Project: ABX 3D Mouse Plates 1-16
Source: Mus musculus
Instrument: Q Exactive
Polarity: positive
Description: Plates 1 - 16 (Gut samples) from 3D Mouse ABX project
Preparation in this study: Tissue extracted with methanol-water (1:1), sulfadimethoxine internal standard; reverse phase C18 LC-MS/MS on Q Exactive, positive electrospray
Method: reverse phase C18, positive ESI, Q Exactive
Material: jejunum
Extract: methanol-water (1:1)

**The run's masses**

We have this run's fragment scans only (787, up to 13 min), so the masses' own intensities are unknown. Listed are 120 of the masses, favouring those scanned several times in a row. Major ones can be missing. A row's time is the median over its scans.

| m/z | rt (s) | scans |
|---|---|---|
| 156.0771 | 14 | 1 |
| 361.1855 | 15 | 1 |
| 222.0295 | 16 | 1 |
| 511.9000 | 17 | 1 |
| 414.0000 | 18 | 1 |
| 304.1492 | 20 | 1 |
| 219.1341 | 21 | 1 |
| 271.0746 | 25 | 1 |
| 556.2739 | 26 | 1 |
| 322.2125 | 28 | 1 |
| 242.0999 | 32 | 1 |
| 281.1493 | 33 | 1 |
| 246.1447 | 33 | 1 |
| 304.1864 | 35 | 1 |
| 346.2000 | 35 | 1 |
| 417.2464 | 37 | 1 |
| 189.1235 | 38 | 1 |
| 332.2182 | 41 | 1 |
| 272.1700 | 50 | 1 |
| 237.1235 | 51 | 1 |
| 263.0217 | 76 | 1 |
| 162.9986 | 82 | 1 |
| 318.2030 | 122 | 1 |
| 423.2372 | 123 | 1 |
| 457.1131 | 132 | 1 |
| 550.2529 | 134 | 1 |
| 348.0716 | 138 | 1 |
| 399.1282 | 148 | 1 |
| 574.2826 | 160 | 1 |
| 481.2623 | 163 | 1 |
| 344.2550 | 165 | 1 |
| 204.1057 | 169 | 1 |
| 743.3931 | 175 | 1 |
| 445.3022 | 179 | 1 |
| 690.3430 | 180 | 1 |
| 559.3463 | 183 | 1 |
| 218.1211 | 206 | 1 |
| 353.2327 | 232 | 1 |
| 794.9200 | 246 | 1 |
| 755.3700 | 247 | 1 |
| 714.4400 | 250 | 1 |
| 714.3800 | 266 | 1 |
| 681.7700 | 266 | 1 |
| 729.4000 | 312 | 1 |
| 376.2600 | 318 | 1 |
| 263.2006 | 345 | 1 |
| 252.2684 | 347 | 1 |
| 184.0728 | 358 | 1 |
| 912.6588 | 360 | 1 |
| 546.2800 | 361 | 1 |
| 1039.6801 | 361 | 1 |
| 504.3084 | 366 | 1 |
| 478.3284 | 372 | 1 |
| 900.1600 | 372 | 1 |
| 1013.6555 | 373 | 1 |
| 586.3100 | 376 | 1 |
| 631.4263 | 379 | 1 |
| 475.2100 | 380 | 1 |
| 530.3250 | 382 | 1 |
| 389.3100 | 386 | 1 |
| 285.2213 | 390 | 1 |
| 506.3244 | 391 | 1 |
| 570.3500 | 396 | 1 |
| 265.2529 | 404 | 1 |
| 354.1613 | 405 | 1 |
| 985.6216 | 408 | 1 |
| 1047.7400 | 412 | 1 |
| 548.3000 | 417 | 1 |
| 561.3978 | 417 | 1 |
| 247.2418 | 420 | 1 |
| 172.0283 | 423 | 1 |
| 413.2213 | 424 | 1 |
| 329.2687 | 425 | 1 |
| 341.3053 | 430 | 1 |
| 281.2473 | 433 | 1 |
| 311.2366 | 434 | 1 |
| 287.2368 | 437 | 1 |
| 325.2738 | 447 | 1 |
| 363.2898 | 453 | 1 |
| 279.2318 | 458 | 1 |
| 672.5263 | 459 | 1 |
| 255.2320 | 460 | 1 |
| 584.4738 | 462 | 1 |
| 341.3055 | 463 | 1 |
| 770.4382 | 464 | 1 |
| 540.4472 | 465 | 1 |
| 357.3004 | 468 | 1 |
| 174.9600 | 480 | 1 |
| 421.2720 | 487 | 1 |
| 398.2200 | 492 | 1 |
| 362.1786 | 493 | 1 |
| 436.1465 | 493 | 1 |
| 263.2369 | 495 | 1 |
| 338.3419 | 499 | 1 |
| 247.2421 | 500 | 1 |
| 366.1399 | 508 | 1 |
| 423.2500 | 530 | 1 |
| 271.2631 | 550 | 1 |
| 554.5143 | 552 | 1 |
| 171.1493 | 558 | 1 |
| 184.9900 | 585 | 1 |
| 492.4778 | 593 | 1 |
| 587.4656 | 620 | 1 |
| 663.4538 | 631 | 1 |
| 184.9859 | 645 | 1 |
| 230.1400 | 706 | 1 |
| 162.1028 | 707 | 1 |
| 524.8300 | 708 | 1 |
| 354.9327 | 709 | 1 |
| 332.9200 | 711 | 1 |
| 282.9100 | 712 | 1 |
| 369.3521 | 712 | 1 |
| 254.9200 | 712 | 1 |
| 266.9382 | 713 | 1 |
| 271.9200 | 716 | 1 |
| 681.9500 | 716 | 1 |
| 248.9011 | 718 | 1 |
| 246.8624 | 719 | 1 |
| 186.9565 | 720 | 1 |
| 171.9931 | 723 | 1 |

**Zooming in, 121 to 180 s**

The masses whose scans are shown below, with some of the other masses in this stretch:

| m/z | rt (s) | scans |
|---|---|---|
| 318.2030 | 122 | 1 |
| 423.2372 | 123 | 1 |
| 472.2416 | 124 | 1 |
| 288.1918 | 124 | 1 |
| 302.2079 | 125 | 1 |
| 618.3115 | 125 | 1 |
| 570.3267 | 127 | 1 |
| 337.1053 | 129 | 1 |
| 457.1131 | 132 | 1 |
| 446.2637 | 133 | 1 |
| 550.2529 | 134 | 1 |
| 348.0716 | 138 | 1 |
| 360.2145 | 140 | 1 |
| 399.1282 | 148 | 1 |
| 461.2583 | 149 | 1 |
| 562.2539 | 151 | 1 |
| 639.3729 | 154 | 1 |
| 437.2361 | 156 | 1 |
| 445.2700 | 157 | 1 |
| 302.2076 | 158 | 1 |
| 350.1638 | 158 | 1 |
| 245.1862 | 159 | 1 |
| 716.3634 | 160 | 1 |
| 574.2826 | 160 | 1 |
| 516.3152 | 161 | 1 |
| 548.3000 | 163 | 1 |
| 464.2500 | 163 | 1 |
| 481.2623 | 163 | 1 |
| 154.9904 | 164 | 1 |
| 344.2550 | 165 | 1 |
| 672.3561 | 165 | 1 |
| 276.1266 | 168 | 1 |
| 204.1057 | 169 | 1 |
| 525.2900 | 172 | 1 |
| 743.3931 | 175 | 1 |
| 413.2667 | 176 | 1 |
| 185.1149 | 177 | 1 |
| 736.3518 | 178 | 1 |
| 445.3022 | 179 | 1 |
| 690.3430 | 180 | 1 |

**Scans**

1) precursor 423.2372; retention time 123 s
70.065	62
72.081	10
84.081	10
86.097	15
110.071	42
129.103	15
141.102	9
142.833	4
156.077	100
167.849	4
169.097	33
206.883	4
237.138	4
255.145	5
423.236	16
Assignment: Ion formula probably C19H31N6O5+. A better scan would help confirm this. Confidence 0.73.
Candidates for C19H30N6O5 [M+H]+, with the chance of each: CC(NC(=O)C1CCCN1)C(=O)NC(C(=O)NC(Cc1cnc[nH]1)C(=O)O)C(C)C (in silico): 0.08; CC(N)C(=O)N1CCCC1C(=O)NC(C(=O)NC(Cc1cnc[nH]1)C(=O)O)C(C)C (in silico): 0.05; not listed: 0.87
Peaks: m/z 70.065 C4H8N+; m/z 72.081 C4H10N+; m/z 84.081 C5H10N+; m/z 86.097 C5H12N+; m/z 110.071 C5H8N3+; m/z 129.103 C6H13N2O+; m/z 141.102 C7H13N2O+; m/z 156.077 C6H10N3O2+; m/z 169.097 C8H13N2O2+; m/z 255.145 C11H19N4O3+; m/z 423.236 C19H31N6O5+ (precursor)

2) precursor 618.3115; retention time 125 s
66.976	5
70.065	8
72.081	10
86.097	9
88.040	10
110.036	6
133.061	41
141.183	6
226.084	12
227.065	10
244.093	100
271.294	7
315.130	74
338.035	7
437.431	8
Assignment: Likely formula C25H43N7O11 ([M+H]+, ion C25H44N7O11+). Confidence 0.87.
Candidates for C25H43N7O11 [M+H]+, with the chance of each: CC(NC(=O)C(CCC(N)=O)NC(=O)C(N)CC(=O)O)C(=O)NC(C(=O)NC(CO)C(=O)NC(C(=O)O)C(C)C)C(C)C (in silico): 0.15; not listed: 0.85
Peaks: m/z 70.065 C4H8N+; m/z 72.081 C4H10N+; m/z 86.097 C5H12N+; m/z 88.040 C3H6NO2+; m/z 110.036 C4H4N3O+; m/z 133.061 C4H9N2O3+; m/z 227.065 C7H9N5O4+•; m/z 244.093 C9H14N3O5+

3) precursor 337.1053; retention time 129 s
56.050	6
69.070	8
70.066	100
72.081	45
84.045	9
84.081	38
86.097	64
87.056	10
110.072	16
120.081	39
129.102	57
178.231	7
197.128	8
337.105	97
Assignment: Small ions: 120.081 C8H10N+, 110.072 C5H8N3+, 87.056 C3H7N2O+, 86.097 C5H12N+, 84.081 C5H10N+, 84.045 C4H6NO+, 72.081 C4H10N+, 70.066 C4H8N+, 69.070 C5H9+, 56.050 C3H6N+. No confident formula. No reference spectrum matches.

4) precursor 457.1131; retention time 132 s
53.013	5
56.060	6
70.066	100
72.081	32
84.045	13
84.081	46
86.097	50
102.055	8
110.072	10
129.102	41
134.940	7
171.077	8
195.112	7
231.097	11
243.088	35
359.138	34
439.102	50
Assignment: Tentatively flavin mononucleotide, Cc1cc2nc3c(O)nc(=O)nc-3n(CC(O)C(O)C(O)COP(=O)(O)O)c2cc1C (C17H21N4O9P, [M+H]+). Confidence 0.59. Likely class: Pteridines and derivatives.
Candidates for C17H21N4O9P [M+H]+, with the chance of each: flavin mononucleotide, Cc1cc2nc3c(O)nc(=O)nc-3n(CC(O)C(O)C(O)COP(=O)(O)O)c2cc1C: 0.59; Cc1cc2nc3c(=O)[nH]c(=O)nc-3n(CC(O)C(OP(=O)(O)O)C(O)CO)c2cc1C: 0.14; Cc1cc2nc3c(=O)[nH]c(=O)nc-3n(CC(O)C(O)C(CO)OP(=O)(O)O)c2cc1C: 0.09; Cc1ccc2c(nc3c(=O)[nH]c(=O)nc-3n2CC(O)C(O)C(O)COP(=O)(O)O)c1C: 0.06; Cc1cc2nc3c(=O)n(P(=O)(O)O)c(=O)nc-3n(CC(O)C(O)C(O)CO)c2cc1C: 0.05; not listed: 0.07
Peaks: m/z 53.013 C2HN2+; m/z 70.066 C4H8N+; m/z 72.081 C4H10N+; m/z 84.045 C4H6NO+; m/z 84.081 C5H10N+; m/z 86.097 C5H12N+; m/z 102.055 C4H8NO2+; m/z 110.072 C5H8N3+; m/z 129.102 C6H13N2O+; m/z 171.077 C7H11N2O3+; m/z 231.097 C9H15N2O5+; m/z 243.088 C12H11N4O2+; m/z 439.102 C17H20N4O8P+ (H2O lost)

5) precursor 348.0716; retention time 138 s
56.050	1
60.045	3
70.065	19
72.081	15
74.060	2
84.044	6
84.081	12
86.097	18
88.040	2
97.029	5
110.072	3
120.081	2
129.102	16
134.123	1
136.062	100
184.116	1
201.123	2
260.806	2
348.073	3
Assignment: Likely adenosine 5'-monophosphate, Nc1ncnc2c1ncn2C1OC(COP(=O)(O)O)C(O)C1O or a close isomer (C10H14N5O7P, [M+H]+). Confidence 0.88. Likely class: Purine nucleotides.
Candidates for C10H14N5O7P [M+H]+, with the chance of each: adenosine 5'-monophosphate, Nc1ncnc2c1ncn2C1OC(COP(=O)(O)O)C(O)C1O: 0.39; 2'-Adenylic acid, Nc1ncnc2c1ncn2C1OC(CO)C(O)C1OP(=O)(O)O: 0.03; not listed: 0.58
Peaks: m/z 70.065 C4H8N+; m/z 72.081 C4H10N+; m/z 84.044 C4H6NO+; m/z 84.081 C5H10N+; m/z 86.097 C5H12N+; m/z 97.029 C5H5O2+; m/z 129.102 C6H13N2O+; m/z 136.062 C5H6N5+; m/z 348.073 C10H15N5O7P+ (precursor)

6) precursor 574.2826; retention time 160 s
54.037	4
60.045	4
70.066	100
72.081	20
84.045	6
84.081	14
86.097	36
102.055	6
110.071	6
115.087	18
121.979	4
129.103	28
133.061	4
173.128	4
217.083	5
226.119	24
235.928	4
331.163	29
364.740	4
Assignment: Likely formula C23H39N7O10 ([M+H]+, ion C23H40N7O10+). Confidence 0.81. Likely class: Polypeptides.
Peaks: m/z 70.066 C4H8N+; m/z 72.081 C4H10N+; m/z 84.045 C4H6NO+; m/z 84.081 C5H10N+; m/z 86.097 C5H12N+; m/z 102.055 C4H8NO2+; m/z 110.071 C5H8N3+; m/z 115.087 C5H11N2O+; m/z 129.103 C6H13N2O+; m/z 133.061 C4H9N2O3+; m/z 173.128 C8H17N2O2+; m/z 217.083 C9H9N6O+; m/z 226.119 C10H16N3O3+

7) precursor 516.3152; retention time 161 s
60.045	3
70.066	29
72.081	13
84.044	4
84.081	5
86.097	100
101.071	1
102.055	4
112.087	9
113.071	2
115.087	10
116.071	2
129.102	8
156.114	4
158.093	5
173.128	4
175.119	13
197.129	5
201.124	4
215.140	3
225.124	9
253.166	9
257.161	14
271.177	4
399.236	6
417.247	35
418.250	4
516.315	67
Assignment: Likely formula C22H41N7O7 ([M+H]+, ion C22H42N7O7+). Confidence 0.84.
Peaks: m/z 70.066 C4H8N+; m/z 72.081 C4H10N+; m/z 84.081 C5H10N+; m/z 86.097 C5H12N+; m/z 112.087 C5H10N3+; m/z 115.087 C5H11N2O+; m/z 129.102 C6H13N2O+; m/z 158.093 C6H12N3O2+; m/z 175.119 C6H15N4O2+; m/z 197.129 C10H17N2O2+; m/z 225.124 C11H17N2O3+; m/z 257.161 C11H21N4O3+; m/z 399.236 C17H31N6O5+; m/z 417.247 C17H33N6O6+ (C5H9NO lost); m/z 516.315 C22H42N7O7+ (precursor)

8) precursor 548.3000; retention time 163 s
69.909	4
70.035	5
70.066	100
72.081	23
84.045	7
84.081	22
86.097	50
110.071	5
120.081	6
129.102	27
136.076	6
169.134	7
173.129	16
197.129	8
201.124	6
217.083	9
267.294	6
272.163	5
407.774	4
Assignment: Small ions: 173.129 C8H17N2O2+, 169.134 C9H17N2O+, 129.102 C6H13N2O+, 120.081 C8H10N+, 86.097 C5H12N+, 84.081 C5H10N+, 84.045 C4H6NO+, 72.081 C4H10N+, 70.066 C4H8N+. No confident formula. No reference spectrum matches.

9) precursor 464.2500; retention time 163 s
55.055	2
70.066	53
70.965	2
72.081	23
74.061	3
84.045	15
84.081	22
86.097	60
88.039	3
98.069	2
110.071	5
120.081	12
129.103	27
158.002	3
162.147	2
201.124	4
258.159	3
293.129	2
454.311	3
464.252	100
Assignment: Small ions: 129.103 C6H13N2O+, 120.081 C8H10N+, 110.071 C5H8N3+, 88.039 C3H6NO2+, 86.097 C5H12N+, 84.081 C5H10N+, 84.045 C4H6NO+, 74.061 C3H8NO+, 72.081 C4H10N+, 70.066 C4H8N+. Tentative formulas, best first: C22H34N5O6+, score 0.13. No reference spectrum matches.

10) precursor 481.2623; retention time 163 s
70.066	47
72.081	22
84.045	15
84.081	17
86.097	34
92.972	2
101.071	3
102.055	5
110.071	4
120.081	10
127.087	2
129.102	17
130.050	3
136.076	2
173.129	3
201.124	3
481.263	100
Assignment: Ion formula probably C21H38N4NaO7+. This ion alone may not settle the call. Confidence 0.63.
Peaks: m/z 70.066 C4H8N+; m/z 72.081 C4H10N+; m/z 84.045 C4H6NO+; m/z 84.081 C5H10N+; m/z 86.097 C5H12N+; m/z 101.071 C4H9N2O+; m/z 102.055 C4H8NO2+; m/z 110.071 C5H8N3+; m/z 120.081 C8H10N+; m/z 127.087 C6H11N2O+; m/z 129.102 C6H13N2O+; m/z 130.050 C5H8NO3+; m/z 136.076 C8H10NO+; m/z 173.129 C8H17N2O2+; m/z 201.124 C9H17N2O3+; m/z 481.263 C21H38N4NaO7+ (precursor)

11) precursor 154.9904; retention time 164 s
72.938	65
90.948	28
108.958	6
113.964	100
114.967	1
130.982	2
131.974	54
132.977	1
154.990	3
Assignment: Reads as inorganic or metal-containing ion. Confidence 0.80.

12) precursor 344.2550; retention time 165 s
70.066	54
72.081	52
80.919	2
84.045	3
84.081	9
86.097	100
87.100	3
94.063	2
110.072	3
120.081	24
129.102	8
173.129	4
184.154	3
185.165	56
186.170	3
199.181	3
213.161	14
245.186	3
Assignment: Likely formula C17H33N3O4 ([M+H]+, ion C17H34N3O4+). Confidence 0.96. Likely class: Polypeptides.
Candidates for C17H33N3O4 [M+H]+, with the chance of each: Val-Ile-Ile, CCC(C)C(NC(=O)C(NC(=O)C(N)C(C)C)C(C)CC)C(=O)O: 0.06; Val-Ile-Leu, CCC(C)C(NC(=O)C(N)C(C)C)C(=O)NC(CC(C)C)C(=O)O: 0.04; Val-Leu-Ile, CCC(C)C(NC(=O)C(CC(C)C)NC(=O)C(N)C(C)C)C(=O)O: 0.03; not listed: 0.87
Peaks: m/z 70.066 C4H8N+; m/z 72.081 C4H10N+; m/z 84.081 C5H10N+; m/z 86.097 C5H12N+; m/z 120.081 C8H10N+; m/z 129.102 C6H13N2O+; m/z 185.165 C10H21N2O+; m/z 213.161 C11H21N2O2+

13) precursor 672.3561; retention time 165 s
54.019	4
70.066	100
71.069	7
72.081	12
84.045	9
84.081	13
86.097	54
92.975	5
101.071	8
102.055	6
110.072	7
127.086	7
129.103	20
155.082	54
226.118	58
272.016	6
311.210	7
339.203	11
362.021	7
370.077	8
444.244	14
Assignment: Ion formula probably C29H50N7O11+. Confidence 0.62.
Peaks: m/z 70.066 C4H8N+; m/z 72.081 C4H10N+; m/z 84.045 C4H6NO+; m/z 84.081 C5H10N+; m/z 86.097 C5H12N+; m/z 101.071 C4H9N2O+; m/z 102.055 C4H8NO2+; m/z 110.072 C5H8N3+; m/z 127.086 C6H11N2O+; m/z 129.103 C6H13N2O+; m/z 155.082 C7H11N2O2+; m/z 370.077 C15H16NO10+

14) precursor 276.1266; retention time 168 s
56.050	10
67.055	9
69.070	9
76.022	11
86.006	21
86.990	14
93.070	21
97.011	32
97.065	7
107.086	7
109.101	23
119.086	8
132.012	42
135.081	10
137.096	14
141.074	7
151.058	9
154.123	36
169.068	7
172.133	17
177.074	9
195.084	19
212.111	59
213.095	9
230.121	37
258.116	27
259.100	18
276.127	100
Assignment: Tentatively 2-(7-carboxyheptyl)-1,3-thiazolidine-4-carboxylic acid, O=C(O)CCCCCCCC1NC(C(=O)O)CS1 (C12H21NO4S, [M+H]+). Confidence 0.68. Likely class: Carboxylic acids and derivatives.
Candidates for C12H21NO4S [M+H]+, with the chance of each: 2-(7-carboxyheptyl)-1,3-thiazolidine-4-carboxylic acid, O=C(O)CCCCCCCC1NC(C(=O)O)CS1: 0.68; not listed: 0.32
Peaks: m/z 56.050 C3H6N+; m/z 67.055 C5H7+; m/z 69.070 C5H9+; m/z 76.022 C2H6NS+; m/z 86.006 C3H4NS+; m/z 86.990 C3H3OS+; m/z 93.070 C7H9+; m/z 97.011 C5H5S+; m/z 97.065 C6H9O+; m/z 107.086 C8H11+; m/z 109.101 C8H13+; m/z 119.086 C9H11+; m/z 132.012 C4H6NO2S+; m/z 135.081 C9H11O+; m/z 137.096 C9H13O+; m/z 141.074 C8H13S+; m/z 151.058 C9H11S+; m/z 154.123 C9H16NO+; m/z 169.068 C9H13OS+; m/z 172.133 C9H18NO2+; m/z 177.074 C11H13S+; m/z 195.084 C11H15OS+; m/z 212.111 C11H18NOS+ (CH2O2 + H2O lost); m/z 213.095 C11H17O2S+ (CH5NO2 lost); m/z 230.121 C11H20NO2S+ (CH2O2 lost); m/z 258.116 C12H20NO3S+ (H2O lost); m/z 259.100 C12H19O4S+ (NH3 lost); m/z 276.127 C12H22NO4S+ (precursor)

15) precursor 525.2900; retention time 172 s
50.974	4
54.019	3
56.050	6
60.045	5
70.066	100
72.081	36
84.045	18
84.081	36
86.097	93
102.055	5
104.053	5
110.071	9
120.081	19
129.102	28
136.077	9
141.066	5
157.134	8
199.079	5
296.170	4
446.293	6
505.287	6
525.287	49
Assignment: Ion formula probably C25H41N4O8+. This ion alone may not settle the call. Confidence 0.76.
Peaks: m/z 56.050 C3H6N+; m/z 60.045 C2H6NO+; m/z 70.066 C4H8N+; m/z 72.081 C4H10N+; m/z 84.045 C4H6NO+; m/z 84.081 C5H10N+; m/z 86.097 C5H12N+; m/z 102.055 C4H8NO2+; m/z 110.071 C5H8N3+; m/z 120.081 C8H10N+; m/z 129.102 C6H13N2O+; m/z 136.077 C8H10NO+; m/z 141.066 C6H9N2O2+; m/z 157.134 C8H17N2O+; m/z 296.170 C12H26NO7+; m/z 525.287 C25H41N4O8+ (precursor)

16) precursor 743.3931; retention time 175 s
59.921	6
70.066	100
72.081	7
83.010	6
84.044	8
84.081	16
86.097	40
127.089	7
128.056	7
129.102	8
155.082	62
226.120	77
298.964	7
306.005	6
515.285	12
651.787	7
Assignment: Likely formula C32H54N8O12 ([M+H]+, ion C32H55N8O12+). A better scan would help confirm this. Confidence 0.86.
Peaks: m/z 70.066 C4H8N+; m/z 72.081 C4H10N+; m/z 84.044 C4H6NO+; m/z 84.081 C5H10N+; m/z 86.097 C5H12N+; m/z 129.102 C6H13N2O+; m/z 155.082 C7H11N2O2+; m/z 226.120 C10H16N3O3+

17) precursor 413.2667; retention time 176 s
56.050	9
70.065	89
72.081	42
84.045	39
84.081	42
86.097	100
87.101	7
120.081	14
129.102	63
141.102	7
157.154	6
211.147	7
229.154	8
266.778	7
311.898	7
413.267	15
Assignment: Small ions: 129.102 C6H13N2O+, 120.081 C8H10N+, 86.097 C5H12N+, 84.081 C5H10N+, 84.045 C4H6NO+, 72.081 C4H10N+, 70.065 C4H8N+, 56.050 C3H6N+. Tentative formulas, best first: C22H33N6O2+, score 0.11. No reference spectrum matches.

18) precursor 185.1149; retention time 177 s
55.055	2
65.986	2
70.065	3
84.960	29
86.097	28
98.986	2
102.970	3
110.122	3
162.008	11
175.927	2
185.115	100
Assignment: No confident formula. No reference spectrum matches.

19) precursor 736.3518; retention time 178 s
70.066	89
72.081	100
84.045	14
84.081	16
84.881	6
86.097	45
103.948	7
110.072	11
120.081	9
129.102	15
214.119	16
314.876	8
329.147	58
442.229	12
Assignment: Ion formula probably C33H50N7O12+. Confidence 0.72.
Candidates for C33H49N7O12 [M+H]+, with the chance of each: CCC(C)C(NC(=O)C(CC(=O)O)NC(=O)C(CC(N)=O)NC(=O)C(N)C(C)C)C(=O)NC(Cc1ccccc1)C(=O)NC(CCC(=O)O)C(=O)O (in silico): 0.10; not listed: 0.90
Peaks: m/z 70.066 C4H8N+; m/z 72.081 C4H10N+; m/z 84.045 C4H6NO+; m/z 84.081 C5H10N+; m/z 86.097 C5H12N+; m/z 110.072 C5H8N3+; m/z 120.081 C8H10N+; m/z 129.102 C6H13N2O+; m/z 214.119 C9H16N3O3+; m/z 329.147 C13H21N4O6+

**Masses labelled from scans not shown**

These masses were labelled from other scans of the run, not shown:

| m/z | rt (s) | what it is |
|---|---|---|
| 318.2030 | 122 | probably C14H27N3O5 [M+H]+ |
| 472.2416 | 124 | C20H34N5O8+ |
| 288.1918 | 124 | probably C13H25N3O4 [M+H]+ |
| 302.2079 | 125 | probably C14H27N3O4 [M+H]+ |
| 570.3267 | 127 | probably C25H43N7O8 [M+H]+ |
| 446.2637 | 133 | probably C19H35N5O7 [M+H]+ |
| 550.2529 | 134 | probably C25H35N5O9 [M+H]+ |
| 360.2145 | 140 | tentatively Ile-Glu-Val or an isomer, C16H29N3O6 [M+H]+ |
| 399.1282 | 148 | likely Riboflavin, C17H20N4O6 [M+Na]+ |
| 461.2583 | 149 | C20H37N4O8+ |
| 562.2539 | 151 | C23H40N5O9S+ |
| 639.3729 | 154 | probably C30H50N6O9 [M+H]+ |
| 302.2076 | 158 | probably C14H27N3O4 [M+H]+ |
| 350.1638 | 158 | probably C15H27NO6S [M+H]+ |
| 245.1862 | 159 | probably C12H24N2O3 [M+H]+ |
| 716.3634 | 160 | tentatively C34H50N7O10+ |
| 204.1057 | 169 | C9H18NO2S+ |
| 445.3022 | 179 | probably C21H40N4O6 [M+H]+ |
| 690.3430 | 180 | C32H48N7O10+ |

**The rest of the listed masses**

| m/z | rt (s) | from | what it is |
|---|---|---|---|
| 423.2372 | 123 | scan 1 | tentatively C19H31N6O5+ |
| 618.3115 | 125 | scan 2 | probably C25H43N7O11 [M+H]+ |
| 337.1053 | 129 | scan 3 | unknown |
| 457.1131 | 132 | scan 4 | tentatively flavin mononucleotide, C17H21N4O9P [M+H]+ |
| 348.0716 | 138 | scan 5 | likely adenosine 5'-monophosphate or an isomer, C10H14N5O7P [M+H]+ |
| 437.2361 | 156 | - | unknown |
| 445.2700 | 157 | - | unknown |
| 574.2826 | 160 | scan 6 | probably C23H39N7O10 [M+H]+ |
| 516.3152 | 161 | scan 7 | probably C22H41N7O7 [M+H]+ |
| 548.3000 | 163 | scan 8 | unknown |
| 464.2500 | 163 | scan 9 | unknown |
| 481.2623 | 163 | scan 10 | tentatively C21H38N4NaO7+ |
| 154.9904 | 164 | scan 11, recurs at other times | probably an inorganic or metal-containing ion (perhaps background, or a peak's tail) |
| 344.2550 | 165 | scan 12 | probably C17H33N3O4 [M+H]+ |
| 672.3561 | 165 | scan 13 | tentatively C29H50N7O11+ |
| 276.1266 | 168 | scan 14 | tentatively 2-(7-carboxyheptyl)-1,3-thiazolidine-4-carboxylic acid, C12H21NO4S [M+H]+ |
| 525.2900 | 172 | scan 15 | tentatively C25H41N4O8+ |
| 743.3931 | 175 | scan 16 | probably C32H54N8O12 [M+H]+ |
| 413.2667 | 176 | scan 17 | unknown |
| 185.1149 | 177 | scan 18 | unknown |
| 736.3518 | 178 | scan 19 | tentatively C33H50N7O12+ |